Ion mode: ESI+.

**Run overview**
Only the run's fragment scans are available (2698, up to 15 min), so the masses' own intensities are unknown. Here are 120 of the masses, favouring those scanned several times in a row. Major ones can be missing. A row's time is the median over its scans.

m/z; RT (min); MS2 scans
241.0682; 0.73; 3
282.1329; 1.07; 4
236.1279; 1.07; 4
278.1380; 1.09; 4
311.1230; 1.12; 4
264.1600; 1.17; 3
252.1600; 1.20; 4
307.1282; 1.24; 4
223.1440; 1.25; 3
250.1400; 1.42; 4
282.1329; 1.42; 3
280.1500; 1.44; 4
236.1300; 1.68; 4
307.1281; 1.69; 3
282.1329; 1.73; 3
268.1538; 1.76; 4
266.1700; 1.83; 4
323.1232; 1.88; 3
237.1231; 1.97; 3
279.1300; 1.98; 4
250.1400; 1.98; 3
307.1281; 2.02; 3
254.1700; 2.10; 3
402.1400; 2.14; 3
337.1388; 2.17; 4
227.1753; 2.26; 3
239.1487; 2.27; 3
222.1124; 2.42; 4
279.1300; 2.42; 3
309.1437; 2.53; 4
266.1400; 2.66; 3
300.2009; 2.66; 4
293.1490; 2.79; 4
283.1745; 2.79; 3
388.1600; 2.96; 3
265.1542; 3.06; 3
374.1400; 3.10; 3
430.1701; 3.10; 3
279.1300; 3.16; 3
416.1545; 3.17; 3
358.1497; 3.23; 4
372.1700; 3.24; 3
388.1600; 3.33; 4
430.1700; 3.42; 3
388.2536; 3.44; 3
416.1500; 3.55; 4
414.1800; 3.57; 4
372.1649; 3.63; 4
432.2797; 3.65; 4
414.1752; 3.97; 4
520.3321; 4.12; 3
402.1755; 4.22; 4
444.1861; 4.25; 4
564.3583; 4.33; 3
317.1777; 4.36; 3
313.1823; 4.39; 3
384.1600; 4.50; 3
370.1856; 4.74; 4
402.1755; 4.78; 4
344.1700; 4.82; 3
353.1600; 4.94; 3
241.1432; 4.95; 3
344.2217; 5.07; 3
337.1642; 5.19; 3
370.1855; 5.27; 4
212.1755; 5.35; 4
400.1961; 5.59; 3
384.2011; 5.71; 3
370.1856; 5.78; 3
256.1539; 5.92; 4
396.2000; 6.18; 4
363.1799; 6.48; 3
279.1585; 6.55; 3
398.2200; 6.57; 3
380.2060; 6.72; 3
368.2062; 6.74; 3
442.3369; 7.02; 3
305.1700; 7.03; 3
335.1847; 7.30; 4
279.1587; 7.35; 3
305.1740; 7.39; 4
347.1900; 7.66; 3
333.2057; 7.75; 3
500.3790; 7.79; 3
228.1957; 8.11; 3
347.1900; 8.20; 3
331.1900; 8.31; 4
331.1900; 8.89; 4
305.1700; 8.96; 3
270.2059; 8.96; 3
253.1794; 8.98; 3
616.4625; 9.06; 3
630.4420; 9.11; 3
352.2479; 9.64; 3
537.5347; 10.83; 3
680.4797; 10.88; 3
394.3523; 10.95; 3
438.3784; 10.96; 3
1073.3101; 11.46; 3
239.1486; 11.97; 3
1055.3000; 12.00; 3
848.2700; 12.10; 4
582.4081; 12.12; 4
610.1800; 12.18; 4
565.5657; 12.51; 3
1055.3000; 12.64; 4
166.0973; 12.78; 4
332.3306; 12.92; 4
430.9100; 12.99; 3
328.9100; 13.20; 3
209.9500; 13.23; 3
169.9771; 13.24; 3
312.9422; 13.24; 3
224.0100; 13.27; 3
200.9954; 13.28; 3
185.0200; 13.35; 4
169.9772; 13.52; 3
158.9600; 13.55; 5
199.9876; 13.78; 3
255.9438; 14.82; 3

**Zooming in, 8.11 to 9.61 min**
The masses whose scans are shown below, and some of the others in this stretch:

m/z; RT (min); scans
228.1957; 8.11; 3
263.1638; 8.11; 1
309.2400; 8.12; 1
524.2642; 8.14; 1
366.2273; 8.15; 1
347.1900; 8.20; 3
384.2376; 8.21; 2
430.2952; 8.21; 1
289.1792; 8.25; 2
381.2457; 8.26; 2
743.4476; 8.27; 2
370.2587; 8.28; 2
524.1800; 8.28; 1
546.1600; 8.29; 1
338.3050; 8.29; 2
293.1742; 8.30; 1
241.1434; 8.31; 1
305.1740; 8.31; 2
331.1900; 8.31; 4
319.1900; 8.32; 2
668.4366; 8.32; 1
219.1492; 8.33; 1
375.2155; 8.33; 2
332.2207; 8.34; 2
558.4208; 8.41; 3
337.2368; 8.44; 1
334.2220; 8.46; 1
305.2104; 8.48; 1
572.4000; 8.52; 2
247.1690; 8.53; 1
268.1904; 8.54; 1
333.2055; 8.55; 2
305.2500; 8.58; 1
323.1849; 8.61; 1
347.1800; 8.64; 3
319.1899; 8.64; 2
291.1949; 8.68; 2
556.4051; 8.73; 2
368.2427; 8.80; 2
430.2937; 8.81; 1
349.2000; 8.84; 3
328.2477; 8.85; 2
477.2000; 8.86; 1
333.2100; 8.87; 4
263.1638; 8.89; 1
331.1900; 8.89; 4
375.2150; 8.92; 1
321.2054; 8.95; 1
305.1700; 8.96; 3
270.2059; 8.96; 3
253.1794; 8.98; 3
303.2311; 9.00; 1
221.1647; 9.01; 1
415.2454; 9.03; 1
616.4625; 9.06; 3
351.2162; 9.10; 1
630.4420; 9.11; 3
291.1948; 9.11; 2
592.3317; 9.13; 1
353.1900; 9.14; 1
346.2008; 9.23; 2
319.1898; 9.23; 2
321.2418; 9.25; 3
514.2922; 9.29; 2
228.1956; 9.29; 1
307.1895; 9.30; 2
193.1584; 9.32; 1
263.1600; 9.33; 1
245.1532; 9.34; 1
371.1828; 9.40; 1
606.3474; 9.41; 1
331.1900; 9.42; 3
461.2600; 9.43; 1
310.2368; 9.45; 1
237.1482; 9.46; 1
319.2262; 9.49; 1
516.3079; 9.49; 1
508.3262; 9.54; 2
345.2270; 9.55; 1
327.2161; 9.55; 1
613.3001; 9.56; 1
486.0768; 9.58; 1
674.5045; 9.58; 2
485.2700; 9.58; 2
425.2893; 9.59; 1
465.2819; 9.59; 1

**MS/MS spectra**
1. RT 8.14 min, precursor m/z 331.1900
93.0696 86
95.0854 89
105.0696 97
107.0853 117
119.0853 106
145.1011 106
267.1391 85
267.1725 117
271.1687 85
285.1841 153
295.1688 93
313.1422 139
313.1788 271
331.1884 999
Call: Composition C20H27O4+; not identified further.
Peak formulas, by exact mass: 331.1884 = C20H27O4+ precursor | 313.1788 = C20H25O3+ loss of H2O | 295.1688 = C20H23O2+ loss of 2 H2O | 285.1841 = C19H25O2+ loss of CH2O2 | 271.1687 = C18H23O2+ loss of C2H4O2 | 119.0853 = C9H11+ | 107.0853 = C8H11+ | 105.0696 = C8H9+ | 95.0854 = C7H11+ | 93.0696 = C7H9+

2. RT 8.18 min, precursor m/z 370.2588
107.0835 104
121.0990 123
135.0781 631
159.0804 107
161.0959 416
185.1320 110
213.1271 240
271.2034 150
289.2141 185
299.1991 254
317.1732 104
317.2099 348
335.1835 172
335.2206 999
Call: Ion C20H36NO5+, likely [M+NH4]+ of C20H32O5; structure open. This scan alone may not settle the call.
Peak formulas, by exact mass: 335.2206 = C20H31O4+ loss of H2O + NH3 | 317.2099 = C20H29O3+ loss of 2 H2O + NH3 | 299.1991 = C20H27O2+ | 185.1320 = C14H17+ | 161.0959 = C11H13O+ | 159.0804 = C11H11O+

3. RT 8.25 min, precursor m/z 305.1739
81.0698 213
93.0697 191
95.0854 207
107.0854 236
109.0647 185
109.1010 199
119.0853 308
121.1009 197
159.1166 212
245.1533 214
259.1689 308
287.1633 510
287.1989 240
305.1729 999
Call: Composition C18H25O4+; not identified further.
Peak formulas, by exact mass: 305.1729 = C18H25O4+ precursor | 287.1633 = C18H23O3+ loss of H2O | 259.1689 = C17H23O2+ loss of CH2O2 | 245.1533 = C16H21O2+ loss of C2H4O2 | 159.1166 = C12H15+ loss of C6H10O4 | 119.0853 = C9H11+ loss of C9H14O4 | 109.1010 = C8H13+ loss of C10H12O4 | 109.0647 = C7H9O+ loss of C11H16O3 | 107.0854 = C8H11+ loss of C10H14O4 | 95.0854 = C7H11+ | 93.0697 = C7H9+ | 81.0698 = C6H9+

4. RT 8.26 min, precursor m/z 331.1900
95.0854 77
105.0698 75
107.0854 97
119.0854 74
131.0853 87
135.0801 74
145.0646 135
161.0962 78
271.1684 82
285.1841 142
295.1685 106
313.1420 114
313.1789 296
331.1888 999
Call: Composition C20H27O4+; not identified further.
Peak formulas, by exact mass: 331.1888 = C20H27O4+ precursor | 313.1789 = C20H25O3+ loss of H2O | 295.1685 = C20H23O2+ loss of 2 H2O | 285.1841 = C19H25O2+ loss of CH2O2 | 271.1684 = C18H23O2+ loss of C2H4O2 | 161.0962 = C11H13O+ loss of C9H14O3 | 145.0646 = C10H9O+ loss of C10H18O3 | 135.0801 = C9H11O+ loss of C11H16O3 | 131.0853 = C10H11+ | 119.0854 = C9H11+ | 107.0854 = C8H11+ | 105.0698 = C8H9+ | 95.0854 = C7H11+

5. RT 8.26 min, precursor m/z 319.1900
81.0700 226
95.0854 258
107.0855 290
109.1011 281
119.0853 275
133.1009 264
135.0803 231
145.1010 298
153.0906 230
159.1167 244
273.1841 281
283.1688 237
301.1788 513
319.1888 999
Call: Composition C19H27O4+; not identified further.
Peak formulas, by exact mass: 319.1888 = C19H27O4+ precursor | 301.1788 = C19H25O3+ loss of H2O | 283.1688 = C19H23O2+ loss of 2 H2O | 273.1841 = C18H25O2+ loss of CH2O2 | 159.1167 = C12H15+ loss of C7H12O4 | 153.0906 = C9H13O2+ loss of C10H14O2 | 135.0803 = C9H11O+ loss of C10H16O3 | 119.0853 = C9H11+ | 109.1011 = C8H13+ | 107.0855 = C8H11+ | 95.0854 = C7H11+ | 81.0700 = C6H9+

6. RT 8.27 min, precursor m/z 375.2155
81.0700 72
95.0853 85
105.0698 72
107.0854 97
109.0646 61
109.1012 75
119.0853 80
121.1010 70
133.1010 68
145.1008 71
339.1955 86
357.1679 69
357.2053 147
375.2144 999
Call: Elutes with scan 2, and together they fit one molecule, C20H32O5, as [M+NH4]+ there and [M+Na]+ here. Going by this scan only: Composition C22H31O5+; not identified further.
Peak formulas, by exact mass: 375.2144 = C22H31O5+ precursor | 357.2053 = C22H29O4+ loss of H2O | 339.1955 = C22H27O3+ loss of 2 H2O | 119.0853 = C9H11+ | 109.1012 = C8H13+ | 109.0646 = C7H9O+ | 107.0854 = C8H11+ | 105.0698 = C8H9+ | 95.0853 = C7H11+ | 81.0700 = C6H9+

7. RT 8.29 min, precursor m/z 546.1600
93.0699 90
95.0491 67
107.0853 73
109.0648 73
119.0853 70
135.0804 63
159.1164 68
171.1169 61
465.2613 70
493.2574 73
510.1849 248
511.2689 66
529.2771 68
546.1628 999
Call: Low-mass fragments fit 171.1169 C13H15+, 159.1164 C12H15+, 135.0804 C9H11O+, 119.0853 C9H11+, 109.0648 C7H9O+, 107.0853 C8H11+, 95.0491 C6H7O+, 93.0699 C7H9+. No formula scored well. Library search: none.

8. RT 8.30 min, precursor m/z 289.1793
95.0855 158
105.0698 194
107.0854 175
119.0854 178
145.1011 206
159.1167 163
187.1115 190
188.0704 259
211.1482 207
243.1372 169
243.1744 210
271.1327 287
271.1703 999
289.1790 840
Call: Composition C18H25O3+; not identified further.
Peak formulas, by exact mass: 289.1790 = C18H25O3+ precursor | 243.1744 = C17H23O+ loss of CH2O2 | 243.1372 = C16H19O2+ loss of C2H6O | 211.1482 = C16H19+ loss of C2H6O3 | 187.1115 = C13H15O+ loss of C5H10O2 | 159.1167 = C12H15+ loss of C6H10O3 | 119.0854 = C9H11+ loss of C9H14O3 | 107.0854 = C8H11+ loss of C10H14O3 | 105.0698 = C8H9+ loss of C10H16O3 | 95.0855 = C7H11+ loss of C11H14O3

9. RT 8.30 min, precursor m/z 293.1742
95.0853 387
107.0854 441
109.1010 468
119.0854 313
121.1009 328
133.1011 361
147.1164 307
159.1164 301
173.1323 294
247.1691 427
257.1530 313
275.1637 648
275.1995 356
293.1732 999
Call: Composition C17H25O4+; not identified further.
Peak formulas, by exact mass: 293.1732 = C17H25O4+ precursor | 275.1637 = C17H23O3+ loss of H2O | 257.1530 = C17H21O2+ loss of 2 H2O | 247.1691 = C16H23O2+ loss of CH2O2 | 173.1323 = C13H17+ loss of C4H8O4 | 159.1164 = C12H15+ loss of C5H10O4 | 147.1164 = C11H15+ loss of C6H10O4 | 119.0854 = C9H11+ loss of C8H14O4 | 109.1010 = C8H13+ loss of C9H12O4 | 107.0854 = C8H11+ loss of C9H14O4 | 95.0853 = C7H11+ loss of C10H14O4

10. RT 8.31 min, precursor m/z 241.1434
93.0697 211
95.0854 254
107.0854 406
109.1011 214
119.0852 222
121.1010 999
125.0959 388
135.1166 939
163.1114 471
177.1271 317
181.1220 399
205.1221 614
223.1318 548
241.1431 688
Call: Ion C13H21O4+, likely [M+H]+ of C13H20O4; structure open.
Peak formulas, by exact mass: 241.1431 = C13H21O4+ precursor | 223.1318 = C13H19O3+ loss of H2O | 205.1221 = C13H17O2+ loss of 2 H2O | 181.1220 = C11H17O2+ loss of C2H4O2 | 177.1271 = C12H17O+ loss of CH2O2 + H2O | 163.1114 = C11H15O+ loss of C2H6O3 | 135.1166 = C10H15+ loss of C3H6O4 | 125.0959 = C8H13O+ loss of C5H8O3 | 119.0852 = C9H11+ loss of C4H10O4 | 109.1011 = C8H13+ loss of C5H8O4 | 107.0854 = C8H11+ loss of C5H10O4 | 95.0854 = C7H11+ loss of C6H10O4 | 93.0697 = C7H9+ loss of C6H12O4

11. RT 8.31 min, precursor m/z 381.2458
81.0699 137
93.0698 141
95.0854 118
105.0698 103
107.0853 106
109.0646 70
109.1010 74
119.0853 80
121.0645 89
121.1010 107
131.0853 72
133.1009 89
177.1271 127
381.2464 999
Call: Low-mass fragments fit 131.0853 C10H11+, 121.0645 C8H9O+, 119.0853 C9H11+, 109.1010 C8H13+, 109.0646 C7H9O+, 107.0853 C8H11+, 105.0698 C8H9+, 95.0854 C7H11+, 93.0698 C7H9+, 81.0699 C6H9+. Tentative formulas, best first: C22H37O3S+, score 0.38. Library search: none.

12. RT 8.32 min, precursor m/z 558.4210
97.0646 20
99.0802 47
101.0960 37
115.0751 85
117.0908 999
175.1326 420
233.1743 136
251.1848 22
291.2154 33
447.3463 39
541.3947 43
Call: Tentatively PPG (9), CC(O)COC(C)COC(C)COC(C)COC(C)COC(C)COC(C)COC(C)COC(C)CO (C27H56O10, [M+NH4]+).
Peak formulas, by exact mass: 541.3947 = C27H57O10+ loss of NH3 | 233.1743 = C12H25O4+ | 175.1326 = C9H19O3+ | 117.0908 = C6H13O2+ | 115.0751 = C6H11O2+ | 99.0802 = C6H11O+
Ranked candidates for C27H56O10 [M+NH4]+: 0.67 PPG (9), CC(O)COC(C)COC(C)COC(C)COC(C)COC(C)COC(C)COC(C)COC(C)CO | 0.33 other

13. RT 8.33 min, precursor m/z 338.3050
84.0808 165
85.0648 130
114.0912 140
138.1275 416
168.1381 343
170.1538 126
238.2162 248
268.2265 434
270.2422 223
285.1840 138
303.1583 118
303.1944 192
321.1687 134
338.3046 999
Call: Composition C21H40NO2+; not identified further.
Peak formulas, by exact mass: 338.3046 = C21H40NO2+ precursor | 270.2422 = C16H32NO2+ loss of C5H8 | 268.2265 = C16H30NO2+ loss of C5H10 | 238.2162 = C15H28NO+ loss of C6H12O | 170.1538 = C10H20NO+ loss of C11H20O | 168.1381 = C10H18NO+ loss of C11H22O | 138.1275 = C9H16N+ | 114.0912 = C6H12NO+ | 85.0648 = C5H9O+ | 84.0808 = C5H10N+

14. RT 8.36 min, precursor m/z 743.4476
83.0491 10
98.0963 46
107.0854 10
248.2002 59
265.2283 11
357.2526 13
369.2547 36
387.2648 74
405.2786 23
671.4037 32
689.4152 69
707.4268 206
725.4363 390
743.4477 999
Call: Neutral losses: H2O to 725.4363, 2 H2O to 707.4268, 3 H2O to 689.4152. Low-mass fragments fit 98.0963 C6H12N+. No formula scored well. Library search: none.

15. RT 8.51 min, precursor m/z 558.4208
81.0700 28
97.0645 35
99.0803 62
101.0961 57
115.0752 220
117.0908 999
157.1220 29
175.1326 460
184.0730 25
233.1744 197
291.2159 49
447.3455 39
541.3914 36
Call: Tentatively PPG (9), CC(O)COC(C)COC(C)COC(C)COC(C)COC(C)COC(C)COC(C)COC(C)CO (C27H56O10, [M+NH4]+).
Peak formulas, by exact mass: 291.2159 = C15H31O5+ | 233.1744 = C12H25O4+ | 175.1326 = C9H19O3+ | 117.0908 = C6H13O2+ | 115.0752 = C6H11O2+ | 101.0961 = C6H13O+ | 99.0803 = C6H11O+
Ranked candidates for C27H56O10 [M+NH4]+: 0.67 PPG (9), CC(O)COC(C)COC(C)COC(C)COC(C)COC(C)COC(C)COC(C)COC(C)CO | 0.33 other

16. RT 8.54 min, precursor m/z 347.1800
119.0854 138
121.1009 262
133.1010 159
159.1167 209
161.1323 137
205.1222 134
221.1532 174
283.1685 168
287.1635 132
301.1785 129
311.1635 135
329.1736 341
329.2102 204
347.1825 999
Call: Low-mass fragments fit 161.1323 C12H17+, 159.1167 C12H15+, 119.0854 C9H11+. No formula scored well. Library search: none.

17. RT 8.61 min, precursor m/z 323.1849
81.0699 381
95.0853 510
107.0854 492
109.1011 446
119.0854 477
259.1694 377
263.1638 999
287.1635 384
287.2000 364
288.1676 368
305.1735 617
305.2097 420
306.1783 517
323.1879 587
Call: Neutral losses: H2O to 305.1735, 2 H2O to 287.1635, C2H4O2 to 263.1638, CH2O2 + H2O to 259.1694. Low-mass fragments fit 119.0854 C9H11+, 109.1011 C8H13+, 107.0854 C8H11+, 95.0853 C7H11+, 81.0699 C6H9+. No formula scored well. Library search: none.

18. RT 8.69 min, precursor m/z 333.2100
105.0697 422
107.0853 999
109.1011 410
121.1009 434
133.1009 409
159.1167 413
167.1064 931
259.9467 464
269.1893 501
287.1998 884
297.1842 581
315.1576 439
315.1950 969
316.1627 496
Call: The ion at 167.1064 would be the monomer if this is a proton-bound dimer. Low-mass fragments fit 159.1167 C12H15+, 109.1011 C8H13+, 107.0853 C8H11+, 105.0697 C8H9+. No formula scored well. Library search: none.

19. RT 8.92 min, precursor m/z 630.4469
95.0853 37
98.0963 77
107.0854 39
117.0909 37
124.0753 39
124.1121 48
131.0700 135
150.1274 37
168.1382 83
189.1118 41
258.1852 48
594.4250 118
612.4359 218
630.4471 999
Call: Ion C36H60N3O6+, likely [M+H]+ of C36H59N3O6; structure open.
Peak formulas, by exact mass: 630.4471 = C36H60N3O6+ precursor | 612.4359 = C36H58N3O5+ loss of H2O | 594.4250 = C36H56N3O4+ loss of 2 H2O | 258.1852 = C17H24NO+ | 189.1118 = C9H17O4+ | 168.1382 = C10H18NO+ | 150.1274 = C10H16N+ | 131.0700 = C6H11O3+ | 124.1121 = C8H14N+ | 124.0753 = C7H10NO+ | 117.0909 = C6H13O2+ | 107.0854 = C8H11+ | 98.0963 = C6H12N+ | 95.0853 = C7H11+

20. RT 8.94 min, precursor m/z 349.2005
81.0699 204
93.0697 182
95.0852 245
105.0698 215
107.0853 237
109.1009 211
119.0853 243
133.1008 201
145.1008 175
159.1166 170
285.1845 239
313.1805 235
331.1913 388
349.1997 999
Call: Composition C20H29O5+; not identified further.
Peak formulas, by exact mass: 349.1997 = C20H29O5+ precursor | 313.1805 = C20H25O3+ loss of 2 H2O | 285.1845 = C19H25O2+ loss of CH2O2 + H2O | 159.1166 = C12H15+ loss of C8H14O5 | 119.0853 = C9H11+ | 109.1009 = C8H13+ | 107.0853 = C8H11+ | 105.0698 = C8H9+ | 95.0852 = C7H11+ | 93.0697 = C7H9+ | 81.0699 = C6H9+

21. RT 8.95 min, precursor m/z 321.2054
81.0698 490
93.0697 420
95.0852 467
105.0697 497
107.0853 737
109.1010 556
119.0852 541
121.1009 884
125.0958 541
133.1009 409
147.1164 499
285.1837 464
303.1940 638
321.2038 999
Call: Composition C19H29O4+; not identified further. This scan alone may not settle the call.
Peak formulas, by exact mass: 321.2038 = C19H29O4+ precursor | 303.1940 = C19H27O3+ loss of H2O | 285.1837 = C19H25O2+ loss of 2 H2O | 147.1164 = C11H15+ loss of C8H14O4 | 125.0958 = C8H13O+ loss of C11H16O3 | 119.0852 = C9H11+ | 109.1010 = C8H13+ | 107.0853 = C8H11+ | 105.0697 = C8H9+ | 95.0852 = C7H11+ | 93.0697 = C7H9+ | 81.0698 = C6H9+

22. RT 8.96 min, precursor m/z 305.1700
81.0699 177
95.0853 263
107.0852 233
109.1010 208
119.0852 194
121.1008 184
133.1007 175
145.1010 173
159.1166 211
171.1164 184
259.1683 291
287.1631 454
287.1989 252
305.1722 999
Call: Low-mass fragments fit 119.0852 C9H11+, 109.1010 C8H13+, 107.0852 C8H11+, 95.0853 C7H11+, 81.0699 C6H9+. No formula scored well. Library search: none.

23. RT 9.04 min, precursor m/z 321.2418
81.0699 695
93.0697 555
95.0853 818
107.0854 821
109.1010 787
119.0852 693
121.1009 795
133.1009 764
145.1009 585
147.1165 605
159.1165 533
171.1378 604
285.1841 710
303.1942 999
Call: Ion C20H33O3+, likely [M+H]+ of C20H32O3; structure open.
Peak formulas, by exact mass: 171.1378 = C10H19O2+ loss of C10H14O | 159.1165 = C12H15+ loss of C8H18O3 | 147.1165 = C11H15+ loss of C9H18O3 | 119.0852 = C9H11+ | 109.1010 = C8H13+ | 107.0854 = C8H11+ | 95.0853 = C7H11+ | 93.0697 = C7H9+ | 81.0699 = C6H9+

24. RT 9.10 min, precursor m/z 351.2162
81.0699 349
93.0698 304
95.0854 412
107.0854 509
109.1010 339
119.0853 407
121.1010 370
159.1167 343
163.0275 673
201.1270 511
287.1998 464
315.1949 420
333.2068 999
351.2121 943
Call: Neutral losses: 2 H2O to 315.1949, CH2O2 + H2O to 287.1998. Low-mass fragments fit 159.1167 C12H15+, 119.0853 C9H11+, 109.1010 C8H13+, 107.0854 C8H11+, 95.0854 C7H11+, 93.0698 C7H9+, 81.0699 C6H9+. No formula scored well. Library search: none.

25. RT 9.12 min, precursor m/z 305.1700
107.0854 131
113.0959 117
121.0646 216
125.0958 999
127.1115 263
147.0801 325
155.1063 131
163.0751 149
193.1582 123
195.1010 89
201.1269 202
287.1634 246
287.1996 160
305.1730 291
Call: Low-mass fragments fit 155.1063 C9H15O2+, 127.1115 C8H15O+, 125.0958 C8H13O+, 113.0959 C7H13O+, 107.0854 C8H11+. No formula scored well. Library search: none.

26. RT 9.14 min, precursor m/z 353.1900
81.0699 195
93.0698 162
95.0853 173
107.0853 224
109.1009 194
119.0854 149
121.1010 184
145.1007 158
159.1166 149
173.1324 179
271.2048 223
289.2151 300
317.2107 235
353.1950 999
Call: Low-mass fragments fit 173.1324 C13H17+, 159.1166 C12H15+, 119.0854 C9H11+, 109.1009 C8H13+, 107.0853 C8H11+, 95.0853 C7H11+, 93.0698 C7H9+, 81.0699 C6H9+. No formula scored well. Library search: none.

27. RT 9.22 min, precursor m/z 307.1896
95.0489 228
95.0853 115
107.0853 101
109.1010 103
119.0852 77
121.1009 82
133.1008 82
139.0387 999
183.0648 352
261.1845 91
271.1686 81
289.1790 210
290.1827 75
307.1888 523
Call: Composition C18H27O4+; not identified further. This scan alone may not settle the call.
Peak formulas, by exact mass: 307.1888 = C18H27O4+ precursor | 289.1790 = C18H25O3+ loss of H2O | 271.1686 = C18H23O2+ loss of 2 H2O | 261.1845 = C17H25O2+ loss of CH2O2 | 183.0648 = C9H11O4+ loss of C9H16 | 139.0387 = C7H7O3+ loss of C11H20O | 119.0852 = C9H11+ loss of C9H16O4 | 109.1010 = C8H13+ loss of C10H14O4 | 107.0853 = C8H11+ | 95.0853 = C7H11+ | 95.0489 = C6H7O+

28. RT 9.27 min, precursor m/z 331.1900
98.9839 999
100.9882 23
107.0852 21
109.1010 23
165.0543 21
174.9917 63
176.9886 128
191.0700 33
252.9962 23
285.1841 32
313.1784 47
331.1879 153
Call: Composition C20H27O4+; not identified further. This scan alone may not settle the call. Much of the strong signal is not assigned to this ion.

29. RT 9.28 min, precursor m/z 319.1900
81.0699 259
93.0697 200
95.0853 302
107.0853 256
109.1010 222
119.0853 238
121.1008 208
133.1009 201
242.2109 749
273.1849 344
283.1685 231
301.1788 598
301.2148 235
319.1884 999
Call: Composition C19H27O4+; not identified further.
Peak formulas, by exact mass: 319.1884 = C19H27O4+ precursor | 301.1788 = C19H25O3+ loss of H2O | 283.1685 = C19H23O2+ loss of 2 H2O | 273.1849 = C18H25O2+ loss of CH2O2 | 119.0853 = C9H11+ | 109.1010 = C8H13+ | 107.0853 = C8H11+ | 95.0853 = C7H11+ | 93.0697 = C7H9+ | 81.0699 = C6H9+

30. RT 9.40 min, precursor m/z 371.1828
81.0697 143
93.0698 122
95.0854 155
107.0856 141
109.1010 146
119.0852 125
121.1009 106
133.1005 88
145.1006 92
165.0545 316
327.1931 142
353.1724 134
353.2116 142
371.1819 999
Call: Ion C20H28NaO5+, likely [M+Na]+ of C20H28O5; structure open. This ion alone may not settle the call.
Peak formulas, by exact mass: 371.1819 = C20H28NaO5+ precursor | 353.1724 = C20H26NaO4+ loss of H2O | 327.1931 = C19H28NaO3+ loss of CO2 | 165.0545 = C9H9O3+ | 119.0852 = C9H11+ | 109.1010 = C8H13+ | 107.0856 = C8H11+ | 95.0854 = C7H11+ | 93.0698 = C7H9+ | 81.0697 = C6H9+

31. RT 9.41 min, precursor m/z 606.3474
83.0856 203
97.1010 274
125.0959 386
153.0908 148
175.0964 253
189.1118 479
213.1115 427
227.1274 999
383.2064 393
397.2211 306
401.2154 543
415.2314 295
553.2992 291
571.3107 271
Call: Tentative composition C29H52NO12+.
Peak formulas, by exact mass: 571.3107 = C29H47O11+ loss of H2O + NH3 | 553.2992 = C29H45O10+ loss of 2 H2O + NH3 | 415.2314 = C21H35O8+ loss of C8H17NO4 | 401.2154 = C20H33O8+ | 397.2211 = C21H33O7+ | 383.2064 = C20H31O7+ | 227.1274 = C12H19O4+ | 213.1115 = C11H17O4+ | 189.1118 = C9H17O4+ | 175.0964 = C8H15O4+ | 153.0908 = C9H13O2+ | 125.0959 = C8H13O+ | 97.1010 = C7H13+ | 83.0856 = C6H11+

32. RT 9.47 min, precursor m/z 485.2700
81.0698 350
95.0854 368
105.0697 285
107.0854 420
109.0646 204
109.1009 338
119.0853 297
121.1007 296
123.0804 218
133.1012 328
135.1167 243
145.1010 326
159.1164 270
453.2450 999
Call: Ion C23H42NaO9+, likely [M+Na]+ of C23H42O9; structure open. This ion alone may not settle the call.
Peak formulas, by exact mass: 453.2450 = C22H38NaO8+ loss of CH4O | 159.1164 = C12H15+ | 135.1167 = C10H15+ | 123.0804 = C8H11O+ | 119.0853 = C9H11+ | 109.1009 = C8H13+ | 109.0646 = C7H9O+ | 107.0854 = C8H11+ | 105.0697 = C8H9+ | 95.0854 = C7H11+ | 81.0698 = C6H9+

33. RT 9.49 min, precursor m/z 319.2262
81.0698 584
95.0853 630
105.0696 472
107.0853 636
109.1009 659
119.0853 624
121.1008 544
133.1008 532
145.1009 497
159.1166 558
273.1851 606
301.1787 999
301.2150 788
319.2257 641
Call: Composition C20H31O3+; not identified further.
Peak formulas, by exact mass: 319.2257 = C20H31O3+ precursor | 301.2150 = C20H29O2+ loss of H2O | 273.1851 = C18H25O2+ loss of C2H6O | 159.1166 = C12H15+ loss of C8H16O3 | 119.0853 = C9H11+ | 109.1009 = C8H13+ | 107.0853 = C8H11+ | 105.0696 = C8H9+ | 95.0853 = C7H11+ | 81.0698 = C6H9+

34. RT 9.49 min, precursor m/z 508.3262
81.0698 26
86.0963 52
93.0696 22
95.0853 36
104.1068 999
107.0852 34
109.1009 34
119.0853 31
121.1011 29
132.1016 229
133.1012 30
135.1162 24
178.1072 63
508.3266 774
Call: [M+H]+ of C28H45NO7; a weak lead is CCC=CCC=CCC=CCC=CCC=CCC(=O)OCC(O)COC(OCC[N+](C)(C)C)C(=O)[O-] or something close to it.
Peak formulas, by exact mass: 508.3266 = C28H46NO7+ precursor | 178.1072 = C7H16NO4+ | 132.1016 = C6H14NO2+ | 104.1068 = C5H14NO+ | 86.0963 = C5H12N+

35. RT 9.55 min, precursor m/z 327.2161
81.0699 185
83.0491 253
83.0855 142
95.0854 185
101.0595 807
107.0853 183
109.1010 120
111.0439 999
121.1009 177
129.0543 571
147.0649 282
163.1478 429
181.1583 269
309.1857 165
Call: Tentative composition C18H31O5+.
Peak formulas, by exact mass: 181.1583 = C12H21O+ loss of C6H10O4 | 163.1478 = C12H19+ loss of C6H12O5 | 147.0649 = C6H11O4+ loss of C12H20O | 129.0543 = C6H9O3+ loss of C12H22O2 | 111.0439 = C6H7O2+ | 109.1010 = C8H13+ | 107.0853 = C8H11+ | 101.0595 = C5H9O2+ | 95.0854 = C7H11+ | 83.0855 = C6H11+ | 83.0491 = C5H7O+ | 81.0699 = C6H9+

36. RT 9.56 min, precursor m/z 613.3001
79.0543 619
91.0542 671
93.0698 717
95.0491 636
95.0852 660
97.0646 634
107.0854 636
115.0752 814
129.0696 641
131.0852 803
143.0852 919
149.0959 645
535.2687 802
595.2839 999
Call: Ion C34H45O10+, likely [M+H]+ of C34H44O10; structure open.
Peak formulas, by exact mass: 535.2687 = C32H39O7+ loss of C2H6O3 | 149.0959 = C10H13O+ | 143.0852 = C11H11+ | 131.0852 = C10H11+ | 129.0696 = C10H9+ | 115.0752 = C6H11O2+ | 107.0854 = C8H11+ | 97.0646 = C6H9O+ | 95.0852 = C7H11+ | 95.0491 = C6H7O+ | 93.0698 = C7H9+ | 91.0542 = C7H7+ | 79.0543 = C6H7+

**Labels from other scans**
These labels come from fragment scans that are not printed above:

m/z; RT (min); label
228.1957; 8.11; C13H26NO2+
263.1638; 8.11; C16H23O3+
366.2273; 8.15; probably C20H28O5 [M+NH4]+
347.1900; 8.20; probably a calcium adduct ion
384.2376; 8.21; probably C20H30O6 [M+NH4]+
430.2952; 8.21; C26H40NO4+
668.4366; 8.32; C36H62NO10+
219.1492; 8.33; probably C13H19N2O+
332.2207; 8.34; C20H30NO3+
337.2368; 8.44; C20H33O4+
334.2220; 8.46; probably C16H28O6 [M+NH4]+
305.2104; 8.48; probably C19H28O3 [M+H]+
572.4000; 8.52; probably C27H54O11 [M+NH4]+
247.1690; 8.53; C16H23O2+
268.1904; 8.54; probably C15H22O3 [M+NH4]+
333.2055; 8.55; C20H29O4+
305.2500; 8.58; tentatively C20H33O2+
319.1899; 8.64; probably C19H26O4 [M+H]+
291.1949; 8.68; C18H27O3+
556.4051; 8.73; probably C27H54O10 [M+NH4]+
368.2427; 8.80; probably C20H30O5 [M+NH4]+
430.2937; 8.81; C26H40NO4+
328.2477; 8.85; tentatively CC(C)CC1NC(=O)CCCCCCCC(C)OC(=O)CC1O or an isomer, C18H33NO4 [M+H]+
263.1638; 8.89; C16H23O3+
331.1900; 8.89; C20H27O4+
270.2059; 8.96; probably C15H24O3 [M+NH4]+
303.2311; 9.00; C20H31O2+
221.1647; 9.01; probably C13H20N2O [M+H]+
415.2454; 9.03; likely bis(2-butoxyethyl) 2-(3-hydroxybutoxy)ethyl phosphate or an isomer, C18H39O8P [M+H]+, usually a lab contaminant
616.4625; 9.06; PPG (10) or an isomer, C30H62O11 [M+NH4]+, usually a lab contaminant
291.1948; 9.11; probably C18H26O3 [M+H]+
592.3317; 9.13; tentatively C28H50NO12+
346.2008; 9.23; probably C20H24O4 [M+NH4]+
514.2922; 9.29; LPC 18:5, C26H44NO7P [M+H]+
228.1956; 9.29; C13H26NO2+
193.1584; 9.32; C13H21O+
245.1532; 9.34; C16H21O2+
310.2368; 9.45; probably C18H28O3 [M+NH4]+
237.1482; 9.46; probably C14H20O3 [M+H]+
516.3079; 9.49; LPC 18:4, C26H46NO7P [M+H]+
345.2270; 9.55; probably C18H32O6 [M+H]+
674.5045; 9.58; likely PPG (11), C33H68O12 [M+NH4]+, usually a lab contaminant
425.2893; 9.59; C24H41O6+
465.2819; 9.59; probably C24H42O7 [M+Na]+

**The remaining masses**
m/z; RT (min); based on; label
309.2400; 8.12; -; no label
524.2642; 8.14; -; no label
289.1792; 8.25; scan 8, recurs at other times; C18H25O3+ (perhaps background, or a peak's tail)
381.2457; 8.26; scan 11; no label
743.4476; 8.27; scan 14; no label
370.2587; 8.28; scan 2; probably C20H32O5 [M+NH4]+
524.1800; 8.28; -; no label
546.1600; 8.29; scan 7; no label
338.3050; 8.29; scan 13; C21H40NO2+
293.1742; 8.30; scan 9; C17H25O4+
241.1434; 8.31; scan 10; probably C13H20O4 [M+H]+
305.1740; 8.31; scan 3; C18H25O4+
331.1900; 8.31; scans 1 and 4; C20H27O4+
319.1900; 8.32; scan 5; C19H27O4+
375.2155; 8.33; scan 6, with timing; C22H31O5+, though it may just be [M+Na]+ of the molecule that gives 370.2587 (C20H32O5)
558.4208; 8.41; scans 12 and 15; tentatively PPG (9), C27H56O10 [M+NH4]+, usually a lab contaminant
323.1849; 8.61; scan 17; no label
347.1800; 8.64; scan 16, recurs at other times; no label (perhaps background, or a peak's tail)
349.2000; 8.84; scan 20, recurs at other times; C20H29O5+ (perhaps background, or a peak's tail)
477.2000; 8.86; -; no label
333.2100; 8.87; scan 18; no label
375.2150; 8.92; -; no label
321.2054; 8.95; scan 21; probably C19H29O4+
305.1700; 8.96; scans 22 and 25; no label
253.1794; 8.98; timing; probably [M+H]+ of the molecule that gives 270.2059 (C15H24O3)
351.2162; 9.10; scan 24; no label
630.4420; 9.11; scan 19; probably C36H59N3O6 [M+H]+
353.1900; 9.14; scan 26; no label
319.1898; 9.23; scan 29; C19H27O4+
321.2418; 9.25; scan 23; probably C20H32O3 [M+H]+
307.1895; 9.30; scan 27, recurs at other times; probably C18H27O4+ (perhaps background, or a peak's tail)
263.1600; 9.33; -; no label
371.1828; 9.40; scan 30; probably C20H28O5 [M+Na]+
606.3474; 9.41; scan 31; tentatively C29H52NO12+
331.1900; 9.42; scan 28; probably C20H27O4+ (the spectrum may be mixed)
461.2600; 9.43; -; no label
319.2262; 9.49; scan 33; C20H31O3+
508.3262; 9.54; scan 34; tentatively CCC=CCC=CCC=CCC=CCC=CCC(=O)OCC(O)COC(OCC[N+](C)(C)C)C(=O)[O-] or an isomer, C28H45NO7 [M+H]+
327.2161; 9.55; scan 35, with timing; probably [M+H-H2O]+ of the molecule that gives 345.2270 (C18H32O6)
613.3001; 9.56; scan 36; probably C34H44O10 [M+H]+
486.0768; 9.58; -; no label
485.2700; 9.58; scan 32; probably C23H42O9 [M+Na]+

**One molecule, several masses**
- At 8.96 min, 2 masses probably come from one molecule, C15H24O3: 270.2059 [M+NH4]+ and 253.1794 [M+H]+.
- At 9.55 min, 2 masses probably come from one molecule, C18H32O6: 345.2270 [M+H]+ and 327.2161 [M+H-H2O]+.